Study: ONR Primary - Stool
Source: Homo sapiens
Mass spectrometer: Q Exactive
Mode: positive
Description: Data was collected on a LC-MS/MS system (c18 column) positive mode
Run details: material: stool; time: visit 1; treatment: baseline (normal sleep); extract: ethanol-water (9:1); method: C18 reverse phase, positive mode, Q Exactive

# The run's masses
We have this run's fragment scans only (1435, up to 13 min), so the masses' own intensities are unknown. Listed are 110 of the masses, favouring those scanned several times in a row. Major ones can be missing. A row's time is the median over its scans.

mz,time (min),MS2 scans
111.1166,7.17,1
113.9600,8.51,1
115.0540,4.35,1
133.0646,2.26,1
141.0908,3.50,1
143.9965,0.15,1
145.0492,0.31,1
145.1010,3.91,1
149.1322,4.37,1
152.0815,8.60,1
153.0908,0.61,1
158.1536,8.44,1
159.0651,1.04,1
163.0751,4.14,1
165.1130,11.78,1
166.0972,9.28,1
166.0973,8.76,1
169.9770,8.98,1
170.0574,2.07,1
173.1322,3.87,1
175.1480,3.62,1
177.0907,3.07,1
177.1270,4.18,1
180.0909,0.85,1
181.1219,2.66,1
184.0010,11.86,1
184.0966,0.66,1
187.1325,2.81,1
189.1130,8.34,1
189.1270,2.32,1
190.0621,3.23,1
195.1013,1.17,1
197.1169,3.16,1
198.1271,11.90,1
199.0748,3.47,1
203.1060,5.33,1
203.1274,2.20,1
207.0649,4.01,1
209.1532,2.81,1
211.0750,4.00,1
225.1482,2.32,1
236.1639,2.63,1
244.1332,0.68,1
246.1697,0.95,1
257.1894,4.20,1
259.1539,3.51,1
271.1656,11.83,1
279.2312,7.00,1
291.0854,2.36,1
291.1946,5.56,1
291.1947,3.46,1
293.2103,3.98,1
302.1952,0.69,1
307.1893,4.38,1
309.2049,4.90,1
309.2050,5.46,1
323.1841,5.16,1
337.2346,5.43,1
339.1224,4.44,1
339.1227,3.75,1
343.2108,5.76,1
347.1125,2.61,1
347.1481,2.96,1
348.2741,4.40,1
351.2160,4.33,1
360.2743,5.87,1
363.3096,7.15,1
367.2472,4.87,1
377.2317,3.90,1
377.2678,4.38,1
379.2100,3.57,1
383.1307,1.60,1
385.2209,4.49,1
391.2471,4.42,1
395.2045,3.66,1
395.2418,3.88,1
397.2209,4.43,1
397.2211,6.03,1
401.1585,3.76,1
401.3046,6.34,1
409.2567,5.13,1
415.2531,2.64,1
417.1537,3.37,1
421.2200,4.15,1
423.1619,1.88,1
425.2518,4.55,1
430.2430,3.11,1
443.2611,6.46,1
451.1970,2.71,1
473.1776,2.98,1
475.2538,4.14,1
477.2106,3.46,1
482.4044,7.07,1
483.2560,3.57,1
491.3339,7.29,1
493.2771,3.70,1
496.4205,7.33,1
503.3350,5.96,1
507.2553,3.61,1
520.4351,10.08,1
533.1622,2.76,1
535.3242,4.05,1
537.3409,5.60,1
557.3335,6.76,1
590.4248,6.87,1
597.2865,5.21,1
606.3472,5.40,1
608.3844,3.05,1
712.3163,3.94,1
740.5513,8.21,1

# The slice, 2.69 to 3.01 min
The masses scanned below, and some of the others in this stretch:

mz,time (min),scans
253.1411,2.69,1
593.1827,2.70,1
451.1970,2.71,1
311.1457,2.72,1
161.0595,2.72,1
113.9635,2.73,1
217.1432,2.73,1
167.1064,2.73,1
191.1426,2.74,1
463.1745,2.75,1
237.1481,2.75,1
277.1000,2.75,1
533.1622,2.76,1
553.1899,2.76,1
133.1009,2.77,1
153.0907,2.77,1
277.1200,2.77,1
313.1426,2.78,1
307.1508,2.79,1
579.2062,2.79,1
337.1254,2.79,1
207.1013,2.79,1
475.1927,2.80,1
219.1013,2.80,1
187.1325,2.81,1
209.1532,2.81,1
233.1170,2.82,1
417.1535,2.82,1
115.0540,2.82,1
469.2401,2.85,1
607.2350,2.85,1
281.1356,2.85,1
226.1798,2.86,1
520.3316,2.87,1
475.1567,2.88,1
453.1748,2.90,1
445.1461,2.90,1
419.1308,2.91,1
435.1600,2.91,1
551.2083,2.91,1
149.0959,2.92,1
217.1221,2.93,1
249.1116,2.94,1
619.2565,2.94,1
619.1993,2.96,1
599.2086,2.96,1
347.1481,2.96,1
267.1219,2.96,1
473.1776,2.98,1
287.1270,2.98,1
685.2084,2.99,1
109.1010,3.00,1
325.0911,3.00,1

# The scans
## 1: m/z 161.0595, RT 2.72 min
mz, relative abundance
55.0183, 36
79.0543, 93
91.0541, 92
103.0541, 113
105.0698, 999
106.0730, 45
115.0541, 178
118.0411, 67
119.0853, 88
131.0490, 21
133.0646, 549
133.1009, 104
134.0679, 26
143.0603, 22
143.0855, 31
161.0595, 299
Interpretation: The ion is C10H9O2+.
Fragment ions: 79.0543 C6H7+ loss of C4H2O2; 91.0541 C7H7+ loss of C3H2O2; 103.0541 C8H7+ loss of C2H2O2; 105.0698 C8H9+ loss of C2O2; 115.0541 C9H7+ loss of CH2O2; 133.0646 C9H9O+ loss of CO; 161.0595 C10H9O2+ precursor

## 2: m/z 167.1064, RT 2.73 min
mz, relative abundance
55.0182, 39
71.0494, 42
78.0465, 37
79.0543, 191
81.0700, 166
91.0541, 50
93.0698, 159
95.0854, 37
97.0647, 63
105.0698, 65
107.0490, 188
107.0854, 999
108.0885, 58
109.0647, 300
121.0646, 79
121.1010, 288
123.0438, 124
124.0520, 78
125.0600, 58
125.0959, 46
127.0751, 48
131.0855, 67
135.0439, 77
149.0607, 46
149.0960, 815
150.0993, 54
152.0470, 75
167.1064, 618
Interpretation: The ion is C10H15O2+.
Fragment ions: 71.0494 C4H7O+ loss of C6H8O; 79.0543 C6H7+ loss of C4H8O2; 81.0700 C6H9+ loss of C4H6O2; 91.0541 C7H7+ loss of C3H8O2; 93.0698 C7H9+ loss of C3H6O2; 97.0647 C6H9O+ loss of C4H6O; 105.0698 C8H9+ loss of C2H6O2; 107.0490 C7H7O+ loss of C3H8O; 107.0854 C8H11+ loss of C2H4O2; 109.0647 C7H9O+ loss of C3H6O; 121.0646 C8H9O+ loss of C2H6O; 121.1010 C9H13+ loss of CH2O2; 123.0438 C7H7O2+ loss of C3H8; 125.0600 C7H9O2+ loss of C3H6; 125.0959 C8H13O+ loss of C2H2O; 127.0751 C7H11O2+ loss of C3H4; 131.0855 C10H11+ loss of 2 H2O; 149.0960 C10H13O+ loss of H2O; 167.1064 C10H15O2+ precursor

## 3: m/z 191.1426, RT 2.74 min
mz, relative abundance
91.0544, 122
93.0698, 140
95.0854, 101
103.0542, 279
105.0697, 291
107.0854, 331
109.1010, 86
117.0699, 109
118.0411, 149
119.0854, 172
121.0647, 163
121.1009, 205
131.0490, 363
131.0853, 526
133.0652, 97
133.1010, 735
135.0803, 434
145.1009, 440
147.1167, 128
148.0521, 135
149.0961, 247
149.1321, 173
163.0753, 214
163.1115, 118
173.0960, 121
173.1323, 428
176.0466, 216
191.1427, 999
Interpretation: The ion is C13H19O+.
Fragment ions: 91.0544 C7H7+ loss of C6H12O; 93.0698 C7H9+ loss of C6H10O; 95.0854 C7H11+ loss of C6H8O; 103.0542 C8H7+ loss of C5H12O; 105.0697 C8H9+ loss of C5H10O; 107.0854 C8H11+ loss of C5H8O; 109.1010 C8H13+ loss of C5H6O; 117.0699 C9H9+ loss of C4H10O; 119.0854 C9H11+ loss of C4H8O; 121.0647 C8H9O+ loss of C5H10; 121.1009 C9H13+ loss of C4H6O; 131.0853 C10H11+ loss of C3H8O; 133.0652 C9H9O+ loss of C4H10; 133.1010 C10H13+ loss of C3H6O; 135.0803 C9H11O+ loss of C4H8; 145.1009 C11H13+ loss of C2H6O; 147.1167 C11H15+ loss of C2H4O; 149.0961 C10H13O+ loss of C3H6; 149.1321 C11H17+ loss of C2H2O; 163.1115 C11H15O+ loss of C2H4; 173.1323 C13H17+ loss of H2O; 191.1427 C13H19O+ precursor

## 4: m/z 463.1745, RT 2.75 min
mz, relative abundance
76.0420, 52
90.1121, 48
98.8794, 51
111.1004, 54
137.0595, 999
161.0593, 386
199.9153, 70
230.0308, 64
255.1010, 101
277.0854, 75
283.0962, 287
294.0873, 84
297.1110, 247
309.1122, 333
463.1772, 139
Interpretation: Ion formula probably C27H27O7+. This ion alone may not settle the call.
Fragment ions: 137.0595 C8H9O2+; 161.0593 C10H9O2+; 255.1010 C16H15O3+; 277.0854 C18H13O3+ loss of C9H14O4; 283.0962 C17H15O4+ loss of C10H12O3; 297.1110 C18H17O4+ loss of C9H10O3; 309.1122 C19H17O4+ loss of C8H10O3; 463.1772 C27H27O7+ precursor

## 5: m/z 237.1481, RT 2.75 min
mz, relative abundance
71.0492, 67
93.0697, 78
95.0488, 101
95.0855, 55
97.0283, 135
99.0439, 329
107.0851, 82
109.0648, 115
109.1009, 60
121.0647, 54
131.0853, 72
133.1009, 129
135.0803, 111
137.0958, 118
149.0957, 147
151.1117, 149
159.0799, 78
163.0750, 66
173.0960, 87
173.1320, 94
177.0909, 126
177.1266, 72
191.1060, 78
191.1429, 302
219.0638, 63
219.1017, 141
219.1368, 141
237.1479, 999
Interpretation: The ion is C14H21O3+.
Fragment ions: 71.0492 C4H7O+ loss of C10H14O2; 93.0697 C7H9+ loss of C7H12O3; 95.0488 C6H7O+ loss of C8H14O2; 95.0855 C7H11+ loss of C7H10O3; 97.0283 C5H5O2+ loss of C9H16O; 99.0439 C5H7O2+ loss of C9H14O; 107.0851 C8H11+ loss of C6H10O3; 109.0648 C7H9O+ loss of C7H12O2; 109.1009 C8H13+ loss of C6H8O3; 121.0647 C8H9O+ loss of C6H12O2; 131.0853 C10H11+ loss of C4H10O3; 133.1009 C10H13+ loss of C4H8O3; 135.0803 C9H11O+ loss of C5H10O2; 137.0958 C9H13O+ loss of C5H8O2; 149.0957 C10H13O+ loss of C4H8O2; 151.1117 C10H15O+ loss of C4H6O2; 159.0799 C11H11O+; 163.0750 C10H11O2+ loss of C4H10O; 173.0960 C12H13O+; 173.1320 C13H17+ loss of CH2O2 + H2O; 177.0909 C11H13O2+ loss of C3H8O; 177.1266 C12H17O+ loss of C2H4O2; 191.1060 C12H15O2+ loss of C2H6O; 191.1429 C13H19O+ loss of CH2O2; 219.1368 C14H19O2+ loss of H2O; 237.1479 C14H21O3+ precursor

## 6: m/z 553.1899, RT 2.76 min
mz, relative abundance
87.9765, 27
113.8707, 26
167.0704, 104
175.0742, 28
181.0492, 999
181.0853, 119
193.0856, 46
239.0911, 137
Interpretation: Ion formula probably C26H33O13+.
Fragment ions: 167.0704 C9H11O3+; 181.0492 C9H9O4+; 181.0853 C10H13O3+; 193.0856 C11H13O3+; 239.0911 C12H15O5+

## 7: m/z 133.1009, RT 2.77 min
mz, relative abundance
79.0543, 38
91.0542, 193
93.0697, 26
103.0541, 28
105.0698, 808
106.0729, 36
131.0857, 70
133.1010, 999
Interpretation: The ion is C10H13+.
Fragment ions: 79.0543 C6H7+ loss of C4H6; 91.0542 C7H7+ loss of C3H6; 105.0698 C8H9+ loss of C2H4; 133.1010 C10H13+ precursor

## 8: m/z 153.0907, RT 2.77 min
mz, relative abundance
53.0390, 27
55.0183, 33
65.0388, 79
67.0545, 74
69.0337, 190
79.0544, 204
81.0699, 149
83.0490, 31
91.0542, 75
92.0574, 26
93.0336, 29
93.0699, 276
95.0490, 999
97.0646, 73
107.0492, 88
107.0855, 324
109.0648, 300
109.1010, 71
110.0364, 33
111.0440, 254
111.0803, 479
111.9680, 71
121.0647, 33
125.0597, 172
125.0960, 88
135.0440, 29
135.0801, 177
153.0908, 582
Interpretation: The ion is C9H13O2+.
Fragment ions: 65.0388 C5H5+ loss of C4H8O2; 67.0545 C5H7+ loss of C4H6O2; 69.0337 C4H5O+ loss of C5H8O; 79.0544 C6H7+ loss of C3H6O2; 81.0699 C6H9+ loss of C3H4O2; 91.0542 C7H7+ loss of C2H6O2; 93.0699 C7H9+ loss of C2H4O2; 95.0490 C6H7O+ loss of C3H6O; 97.0646 C6H9O+ loss of C3H4O; 107.0492 C7H7O+ loss of C2H6O; 107.0855 C8H11+ loss of CH2O2; 109.0648 C7H9O+ loss of C2H4O; 109.1010 C8H13+ loss of CO2; 111.0440 C6H7O2+ loss of C3H6; 111.0803 C7H11O+ loss of C2H2O; 125.0597 C7H9O2+ loss of C2H4; 125.0960 C8H13O+ loss of CO; 135.0801 C9H11O+ loss of H2O; 153.0908 C9H13O2+ precursor

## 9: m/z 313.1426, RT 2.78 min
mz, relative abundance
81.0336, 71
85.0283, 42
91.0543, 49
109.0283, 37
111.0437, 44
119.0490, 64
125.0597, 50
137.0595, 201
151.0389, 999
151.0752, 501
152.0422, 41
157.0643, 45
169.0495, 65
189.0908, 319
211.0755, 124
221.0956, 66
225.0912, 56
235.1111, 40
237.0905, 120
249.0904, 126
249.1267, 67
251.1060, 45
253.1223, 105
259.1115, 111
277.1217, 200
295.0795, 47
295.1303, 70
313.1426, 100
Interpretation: The ion is C19H21O4+.
Fragment ions: 81.0336 C5H5O+; 85.0283 C4H5O2+; 91.0543 C7H7+; 111.0437 C6H7O2+; 119.0490 C8H7O+ loss of C11H14O3; 125.0597 C7H9O2+ loss of C12H12O2; 137.0595 C8H9O2+ loss of C11H12O2; 151.0389 C8H7O3+ loss of C11H14O; 151.0752 C9H11O2+ loss of C10H10O2; 157.0643 C11H9O+ loss of C8H12O3; 169.0495 C8H9O4+ loss of C11H12; 189.0908 C12H13O2+ loss of C7H8O2; 211.0755 C14H11O2+ loss of C5H10O2; 221.0956 C16H13O+ loss of C3H8O3; 225.0912 C15H13O2+ loss of C4H8O2; 235.1111 C17H15O+ loss of C2H6O3; 237.0905 C16H13O2+ loss of C3H8O2; 249.0904 C17H13O2+; 249.1267 C18H17O+ loss of CH2O2 + H2O; 251.1060 C17H15O2+ loss of C2H6O2; 253.1223 C17H17O2+ loss of C2H4O2; 259.1115 C19H15O+ loss of 3 H2O; 277.1217 C19H17O2+ loss of 2 H2O; 313.1426 C19H21O4+ precursor

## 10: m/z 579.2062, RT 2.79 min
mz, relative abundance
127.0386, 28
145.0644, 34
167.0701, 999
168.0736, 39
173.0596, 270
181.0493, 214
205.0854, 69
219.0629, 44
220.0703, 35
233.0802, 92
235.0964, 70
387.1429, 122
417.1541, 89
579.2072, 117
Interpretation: The ion is C28H35O13+. Likely class: Lignan glycosides.
Fragment ions: 167.0701 C9H11O3+; 173.0596 C11H9O2+; 181.0493 C9H9O4+; 205.0854 C12H13O3+; 233.0802 C13H13O4+; 235.0964 C13H15O4+; 387.1429 C21H23O7+ loss of C7H12O6; 417.1541 C22H25O8+ loss of C6H10O5; 579.2072 C28H35O13+ precursor
Chance of each structure for C28H36O14 [M+H-H2O]+: COc1cc(C2OCC3(OC4OC(CO)C(O)C(O)C4O)C(c4cc(OC)c(O)c(OC)c4)OCC23)cc(OC)c1O: 15%; none of these: 85%

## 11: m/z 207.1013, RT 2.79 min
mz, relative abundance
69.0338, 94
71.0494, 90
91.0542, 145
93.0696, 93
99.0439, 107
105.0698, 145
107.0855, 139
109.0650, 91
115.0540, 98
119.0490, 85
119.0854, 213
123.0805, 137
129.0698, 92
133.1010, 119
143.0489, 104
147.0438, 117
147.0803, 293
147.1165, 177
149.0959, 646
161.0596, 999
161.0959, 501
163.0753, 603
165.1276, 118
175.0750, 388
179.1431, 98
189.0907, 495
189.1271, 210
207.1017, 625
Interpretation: C12H15O3+; most likely C12H14O3 as [M+H]+. No structure assigned.
Fragment ions: 69.0338 C4H5O+ loss of C8H10O2; 71.0494 C4H7O+ loss of C8H8O2; 91.0542 C7H7+ loss of C5H8O3; 93.0696 C7H9+ loss of C5H6O3; 99.0439 C5H7O2+ loss of C7H8O; 105.0698 C8H9+ loss of C4H6O3; 107.0855 C8H11+ loss of C4H4O3; 109.0650 C7H9O+ loss of C5H6O2; 115.0540 C9H7+ loss of C3H8O3; 119.0490 C8H7O+ loss of C4H8O2; 119.0854 C9H11+ loss of C3H4O3; 123.0805 C8H11O+ loss of C4H4O2; 129.0698 C10H9+ loss of C2H6O3; 133.1010 C10H13+ loss of C2H2O3; 143.0489 C10H7O+; 147.0438 C9H7O2+ loss of C3H8O; 147.0803 C10H11O+ loss of C2H4O2; 149.0959 C10H13O+ loss of C2H2O2; 161.0596 C10H9O2+ loss of C2H6O; 161.0959 C11H13O+ loss of CH2O2; 163.0753 C10H11O2+ loss of C2H4O; 175.0750 C11H11O2+ loss of CH4O; 189.0907 C12H13O2+ loss of H2O; 207.1017 C12H15O3+ precursor
Chance of each structure for C12H14O3 [M+H]+: COc1cc(CCCO)cc2ccoc12: 43%; none of these: 57%

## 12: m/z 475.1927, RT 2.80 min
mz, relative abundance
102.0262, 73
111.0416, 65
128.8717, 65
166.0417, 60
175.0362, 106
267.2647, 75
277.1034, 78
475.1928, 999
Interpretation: Ion formula probably C23H32NaO9+.

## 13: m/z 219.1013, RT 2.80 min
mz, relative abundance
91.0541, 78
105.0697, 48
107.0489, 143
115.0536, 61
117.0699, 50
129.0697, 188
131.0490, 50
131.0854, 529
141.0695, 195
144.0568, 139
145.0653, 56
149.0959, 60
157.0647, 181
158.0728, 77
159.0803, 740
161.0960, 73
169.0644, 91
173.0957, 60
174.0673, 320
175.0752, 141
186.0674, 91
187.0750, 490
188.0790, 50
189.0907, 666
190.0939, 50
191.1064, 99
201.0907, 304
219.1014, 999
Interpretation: The ion is C13H15O3+.
Fragment ions: 91.0541 C7H7+ loss of C6H8O3; 105.0697 C8H9+ loss of C5H6O3; 107.0489 C7H7O+ loss of C6H8O2; 115.0536 C9H7+ loss of C4H8O3; 117.0699 C9H9+ loss of C4H6O3; 129.0697 C10H9+ loss of C3H6O3; 131.0490 C9H7O+ loss of C4H8O2; 131.0854 C10H11+ loss of C3H4O3; 141.0695 C11H9+ loss of C2H6O3; 144.0568 C10H8O+•; 145.0653 C10H9O+ loss of C3H6O2; 149.0959 C10H13O+ loss of C3H2O2; 157.0647 C11H9O+ loss of C2H6O2; 158.0728 C11H10O+•; 159.0803 C11H11O+ loss of C2H4O2; 161.0960 C11H13O+ loss of C2H2O2; 169.0644 C12H9O+; 173.0957 C12H13O+ loss of CH2O2; 174.0673 C11H10O2+•; 175.0752 C11H11O2+ loss of C2H4O; 186.0674 C12H10O2+•; 187.0750 C12H11O2+ loss of CH4O; 189.0907 C12H13O2+ loss of CH2O; 191.1064 C12H15O2+ loss of CO; 201.0907 C13H13O2+ loss of H2O; 219.1014 C13H15O3+ precursor

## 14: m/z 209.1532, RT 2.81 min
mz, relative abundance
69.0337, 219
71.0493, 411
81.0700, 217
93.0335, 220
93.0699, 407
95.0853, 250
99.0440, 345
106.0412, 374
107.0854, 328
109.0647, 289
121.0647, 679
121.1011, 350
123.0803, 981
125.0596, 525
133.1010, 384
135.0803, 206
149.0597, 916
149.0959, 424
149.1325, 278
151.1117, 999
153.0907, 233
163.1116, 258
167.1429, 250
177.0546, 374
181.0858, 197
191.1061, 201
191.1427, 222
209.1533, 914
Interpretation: The ion is C13H21O2+.
Fragment ions: 69.0337 C4H5O+ loss of C9H16O; 71.0493 C4H7O+ loss of C9H14O; 81.0700 C6H9+ loss of C7H12O2; 93.0335 C6H5O+ loss of C7H16O; 93.0699 C7H9+ loss of C6H12O2; 95.0853 C7H11+ loss of C6H10O2; 99.0440 C5H7O2+ loss of C8H14; 106.0412 C7H6O+•; 107.0854 C8H11+ loss of C5H10O2; 109.0647 C7H9O+ loss of C6H12O; 121.0647 C8H9O+ loss of C5H12O; 121.1011 C9H13+ loss of C4H8O2; 123.0803 C8H11O+ loss of C5H10O; 125.0596 C7H9O2+ loss of C6H12; 133.1010 C10H13+ loss of C3H8O2; 135.0803 C9H11O+ loss of C4H10O; 149.0959 C10H13O+ loss of C3H8O; 149.1325 C11H17+ loss of C2H4O2; 151.1117 C10H15O+ loss of C3H6O; 153.0907 C9H13O2+ loss of C4H8; 163.1116 C11H15O+ loss of C2H6O; 167.1429 C11H19O+ loss of C2H2O; 191.1427 C13H19O+ loss of H2O; 209.1533 C13H21O2+ precursor

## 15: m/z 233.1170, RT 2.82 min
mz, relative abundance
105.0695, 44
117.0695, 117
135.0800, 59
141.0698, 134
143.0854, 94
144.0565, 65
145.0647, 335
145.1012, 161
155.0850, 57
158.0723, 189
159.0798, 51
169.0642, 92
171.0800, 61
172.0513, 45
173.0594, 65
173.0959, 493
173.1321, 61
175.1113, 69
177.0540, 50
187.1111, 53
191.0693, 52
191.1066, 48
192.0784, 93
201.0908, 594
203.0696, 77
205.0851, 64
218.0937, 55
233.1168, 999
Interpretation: The ion is C14H17O3+.
Fragment ions: 105.0695 C8H9+ loss of C6H8O3; 117.0695 C9H9+ loss of C5H8O3; 135.0800 C9H11O+ loss of C5H6O2; 141.0698 C11H9+ loss of C3H8O3; 143.0854 C11H11+ loss of C3H6O3; 144.0565 C10H8O+•; 145.0647 C10H9O+ loss of C4H8O2; 145.1012 C11H13+ loss of C3H4O3; 155.0850 C12H11+ loss of C2H6O3; 158.0723 C11H10O+•; 159.0798 C11H11O+ loss of C3H6O2; 169.0642 C12H9O+; 171.0800 C12H11O+ loss of C2H6O2; 173.0594 C11H9O2+ loss of C3H8O; 173.0959 C12H13O+ loss of C2H4O2; 175.1113 C12H15O+ loss of C2H2O2; 177.0540 C10H9O3+ loss of C4H8; 187.1111 C13H15O+ loss of CH2O2; 191.0693 C11H11O3+ loss of C3H6; 191.1066 C12H15O2+ loss of C2H2O; 192.0784 C11H12O3+•; 201.0908 C13H13O2+ loss of CH4O; 203.0696 C12H11O3+ loss of C2H6; 205.0851 C12H13O3+ loss of C2H4; 233.1168 C14H17O3+ precursor

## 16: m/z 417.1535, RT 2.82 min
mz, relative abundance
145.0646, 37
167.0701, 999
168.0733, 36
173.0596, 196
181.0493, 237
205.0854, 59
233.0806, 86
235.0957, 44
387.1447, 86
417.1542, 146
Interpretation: The ion is C22H25O8+. Likely class: Furanoid lignans.
Fragment ions: 167.0701 C9H11O3+; 173.0596 C11H9O2+; 181.0493 C9H9O4+; 205.0854 C12H13O3+; 233.0806 C13H13O4+ loss of C9H12O4; 235.0957 C13H15O4+ loss of C9H10O4; 387.1447 C21H23O7+ loss of CH2O; 417.1542 C22H25O8+ precursor

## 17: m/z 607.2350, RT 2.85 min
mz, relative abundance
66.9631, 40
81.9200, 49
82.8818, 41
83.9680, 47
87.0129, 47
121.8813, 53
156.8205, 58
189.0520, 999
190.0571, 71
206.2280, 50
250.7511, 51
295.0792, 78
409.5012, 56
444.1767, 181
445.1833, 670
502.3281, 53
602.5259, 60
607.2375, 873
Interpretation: C28H40NaO13+; most likely C28H40O13 as [M+Na]+. No structure assigned. Likely class: Lignan glycosides. This ion alone may not settle the call.
Fragment ions: 189.0520 C9H10NaO3+; 295.0792 C12H16NaO7+; 445.1833 C22H30NaO8+ loss of C6H10O5; 607.2375 C28H40NaO13+ precursor

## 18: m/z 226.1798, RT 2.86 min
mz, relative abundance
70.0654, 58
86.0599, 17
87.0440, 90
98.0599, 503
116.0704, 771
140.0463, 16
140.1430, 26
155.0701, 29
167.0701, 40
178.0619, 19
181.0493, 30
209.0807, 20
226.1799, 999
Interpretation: The ion is C13H24NO2+.
Fragment ions: 70.0654 C4H8N+ loss of C9H16O2; 87.0440 C4H7O2+ loss of C9H17N; 98.0599 C5H8NO+ loss of C8H16O; 116.0704 C5H10NO2+ loss of C8H14; 226.1799 C13H24NO2+ precursor
Chance of each structure for C13H23NO2 [M+H]+: CC(C)(C)C1=CCN(CCCC(=O)O)CC1 (in silico): 13%; none of these: 87%

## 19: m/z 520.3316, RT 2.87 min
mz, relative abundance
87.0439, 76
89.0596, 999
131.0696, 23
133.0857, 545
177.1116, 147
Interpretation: undecaethylene glycol, C22H46O12, [M+NH4]+, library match (level 2). SMILES C(COCCOCCOCCOCCO)OCCOCCOCCOCCOCCOCCO. Belongs to Organooxygen compounds.
Fragment ions: 87.0439 C4H7O2+; 89.0596 C4H9O2+ from *CCOCCO; 131.0696 C6H11O3+; 133.0857 C6H13O3+ from *CCOCCOCCO; 177.1116 C8H17O4+ from *CCOCCOCCOCCO

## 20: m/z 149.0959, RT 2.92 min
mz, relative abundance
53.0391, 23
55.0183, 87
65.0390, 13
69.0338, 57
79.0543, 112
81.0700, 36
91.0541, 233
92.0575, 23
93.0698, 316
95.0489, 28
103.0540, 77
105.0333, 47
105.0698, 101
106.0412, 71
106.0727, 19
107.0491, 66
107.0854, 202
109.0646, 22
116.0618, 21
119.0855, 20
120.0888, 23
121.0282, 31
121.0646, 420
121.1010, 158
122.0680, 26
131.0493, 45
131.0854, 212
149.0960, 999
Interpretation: The ion is C10H13O+.
Fragment ions: 53.0391 C4H5+ loss of C6H8O; 55.0183 C3H3O+ loss of C7H10; 69.0338 C4H5O+ loss of C6H8; 79.0543 C6H7+ loss of C4H6O; 81.0700 C6H9+ loss of C4H4O; 91.0541 C7H7+ loss of C3H6O; 93.0698 C7H9+ loss of C3H4O; 95.0489 C6H7O+ loss of C4H6; 103.0540 C8H7+ loss of C2H6O; 105.0333 C7H5O+ loss of C3H8; 105.0698 C8H9+ loss of C2H4O; 106.0412 C7H6O+•; 107.0491 C7H7O+ loss of C3H6; 107.0854 C8H11+ loss of C2H2O; 109.0646 C7H9O+ loss of C3H4; 119.0855 C9H11+ loss of CH2O; 121.0646 C8H9O+ loss of C2H4; 121.1010 C9H13+ loss of CO; 131.0854 C10H11+ loss of H2O; 149.0960 C10H13O+ precursor

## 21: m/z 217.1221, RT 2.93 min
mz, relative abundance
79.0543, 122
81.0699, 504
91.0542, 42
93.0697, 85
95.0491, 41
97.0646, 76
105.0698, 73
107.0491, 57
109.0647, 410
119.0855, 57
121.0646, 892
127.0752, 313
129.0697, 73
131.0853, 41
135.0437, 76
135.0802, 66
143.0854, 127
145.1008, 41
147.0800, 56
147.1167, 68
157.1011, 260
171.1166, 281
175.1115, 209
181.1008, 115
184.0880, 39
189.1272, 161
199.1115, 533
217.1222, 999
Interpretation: The ion is C14H17O2+.
Fragment ions: 79.0543 C6H7+ loss of C8H10O2; 81.0699 C6H9+ loss of C8H8O2; 91.0542 C7H7+ loss of C7H10O2; 93.0697 C7H9+ loss of C7H8O2; 95.0491 C6H7O+ loss of C8H10O; 97.0646 C6H9O+ loss of C8H8O; 105.0698 C8H9+ loss of C6H8O2; 107.0491 C7H7O+ loss of C7H10O; 109.0647 C7H9O+ loss of C7H8O; 119.0855 C9H11+ loss of C5H6O2; 121.0646 C8H9O+ loss of C6H8O; 127.0752 C7H11O2+ loss of C7H6; 129.0697 C10H9+ loss of C4H8O2; 131.0853 C10H11+ loss of C4H6O2; 135.0437 C8H7O2+ loss of C6H10; 135.0802 C9H11O+ loss of C5H6O; 143.0854 C11H11+ loss of C3H6O2; 145.1008 C11H13+ loss of C3H4O2; 147.0800 C10H11O+ loss of C4H6O; 147.1167 C11H15+ loss of C3H2O2; 157.1011 C12H13+ loss of C2H4O2; 171.1166 C13H15+ loss of CH2O2; 175.1115 C12H15O+ loss of C2H2O; 181.1008 C14H13+ loss of 2 H2O; 189.1272 C13H17O+ loss of CO; 199.1115 C14H15O+ loss of H2O; 217.1222 C14H17O2+ precursor

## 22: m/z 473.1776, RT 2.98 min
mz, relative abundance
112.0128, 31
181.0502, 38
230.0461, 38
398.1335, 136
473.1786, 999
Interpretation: Ion formula probably C23H30NaO9+.
Fragment ions: 181.0502 C9H9O4+; 398.1335 C20H23NaO7+•; 473.1786 C23H30NaO9+ precursor

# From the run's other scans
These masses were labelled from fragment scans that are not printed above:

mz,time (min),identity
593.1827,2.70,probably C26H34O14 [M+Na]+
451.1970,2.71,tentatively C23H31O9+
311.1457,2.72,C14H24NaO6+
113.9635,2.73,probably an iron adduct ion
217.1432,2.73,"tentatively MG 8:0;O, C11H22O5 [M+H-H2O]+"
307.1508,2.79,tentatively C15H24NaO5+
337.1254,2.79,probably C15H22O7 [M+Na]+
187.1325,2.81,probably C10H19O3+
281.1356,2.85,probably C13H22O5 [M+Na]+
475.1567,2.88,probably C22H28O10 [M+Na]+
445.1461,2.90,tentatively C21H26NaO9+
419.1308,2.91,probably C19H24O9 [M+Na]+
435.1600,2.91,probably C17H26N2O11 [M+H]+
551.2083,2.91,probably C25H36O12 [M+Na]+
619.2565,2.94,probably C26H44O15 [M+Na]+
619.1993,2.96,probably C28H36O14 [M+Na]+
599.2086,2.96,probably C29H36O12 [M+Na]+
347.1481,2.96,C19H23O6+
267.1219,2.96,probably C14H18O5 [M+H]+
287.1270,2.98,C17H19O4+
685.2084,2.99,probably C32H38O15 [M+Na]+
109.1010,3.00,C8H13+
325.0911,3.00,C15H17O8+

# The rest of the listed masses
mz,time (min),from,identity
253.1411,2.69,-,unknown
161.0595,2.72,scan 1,C10H9O2+
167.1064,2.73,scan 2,C10H15O2+
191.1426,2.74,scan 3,C13H19O+
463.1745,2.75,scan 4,tentatively C27H27O7+
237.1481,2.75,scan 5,C14H21O3+
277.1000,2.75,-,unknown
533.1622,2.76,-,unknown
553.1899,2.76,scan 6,tentatively C26H33O13+
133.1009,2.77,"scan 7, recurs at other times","C10H13+ (perhaps background, or a peak's tail)"
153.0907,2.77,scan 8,C9H13O2+
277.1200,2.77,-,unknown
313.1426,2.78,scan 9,C19H21O4+
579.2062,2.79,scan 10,C28H35O13+
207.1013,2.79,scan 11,probably C12H14O3 [M+H]+
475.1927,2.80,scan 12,tentatively C23H32NaO9+
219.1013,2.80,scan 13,C13H15O3+
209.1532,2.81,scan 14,C13H21O2+
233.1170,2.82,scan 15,C14H17O3+
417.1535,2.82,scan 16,C22H25O8+
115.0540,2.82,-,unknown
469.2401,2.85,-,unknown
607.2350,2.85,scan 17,probably C28H40O13 [M+Na]+
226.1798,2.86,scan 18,C13H24NO2+
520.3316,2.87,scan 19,"putatively undecaethylene glycol, C22H46O12 [M+NH4]+, usually a lab contaminant"
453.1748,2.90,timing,probably [M+H]+ of the molecule that gives 475.1567 (C22H28O10)
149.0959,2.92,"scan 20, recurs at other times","C10H13O+ (perhaps background, or a peak's tail)"
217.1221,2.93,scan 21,C14H17O2+
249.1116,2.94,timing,probably [M+H-H2O]+ of the molecule that gives 267.1219 (C14H18O5)
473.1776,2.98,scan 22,tentatively C23H30NaO9+

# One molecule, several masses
- At 2.88 min, 2 masses probably come from one molecule, C22H28O10: 475.1567 [M+Na]+ and 453.1748 [M+H]+.
- At 2.96 min, 2 masses probably come from one molecule, C14H18O5: 267.1219 [M+H]+ and 249.1116 [M+H-H2O]+.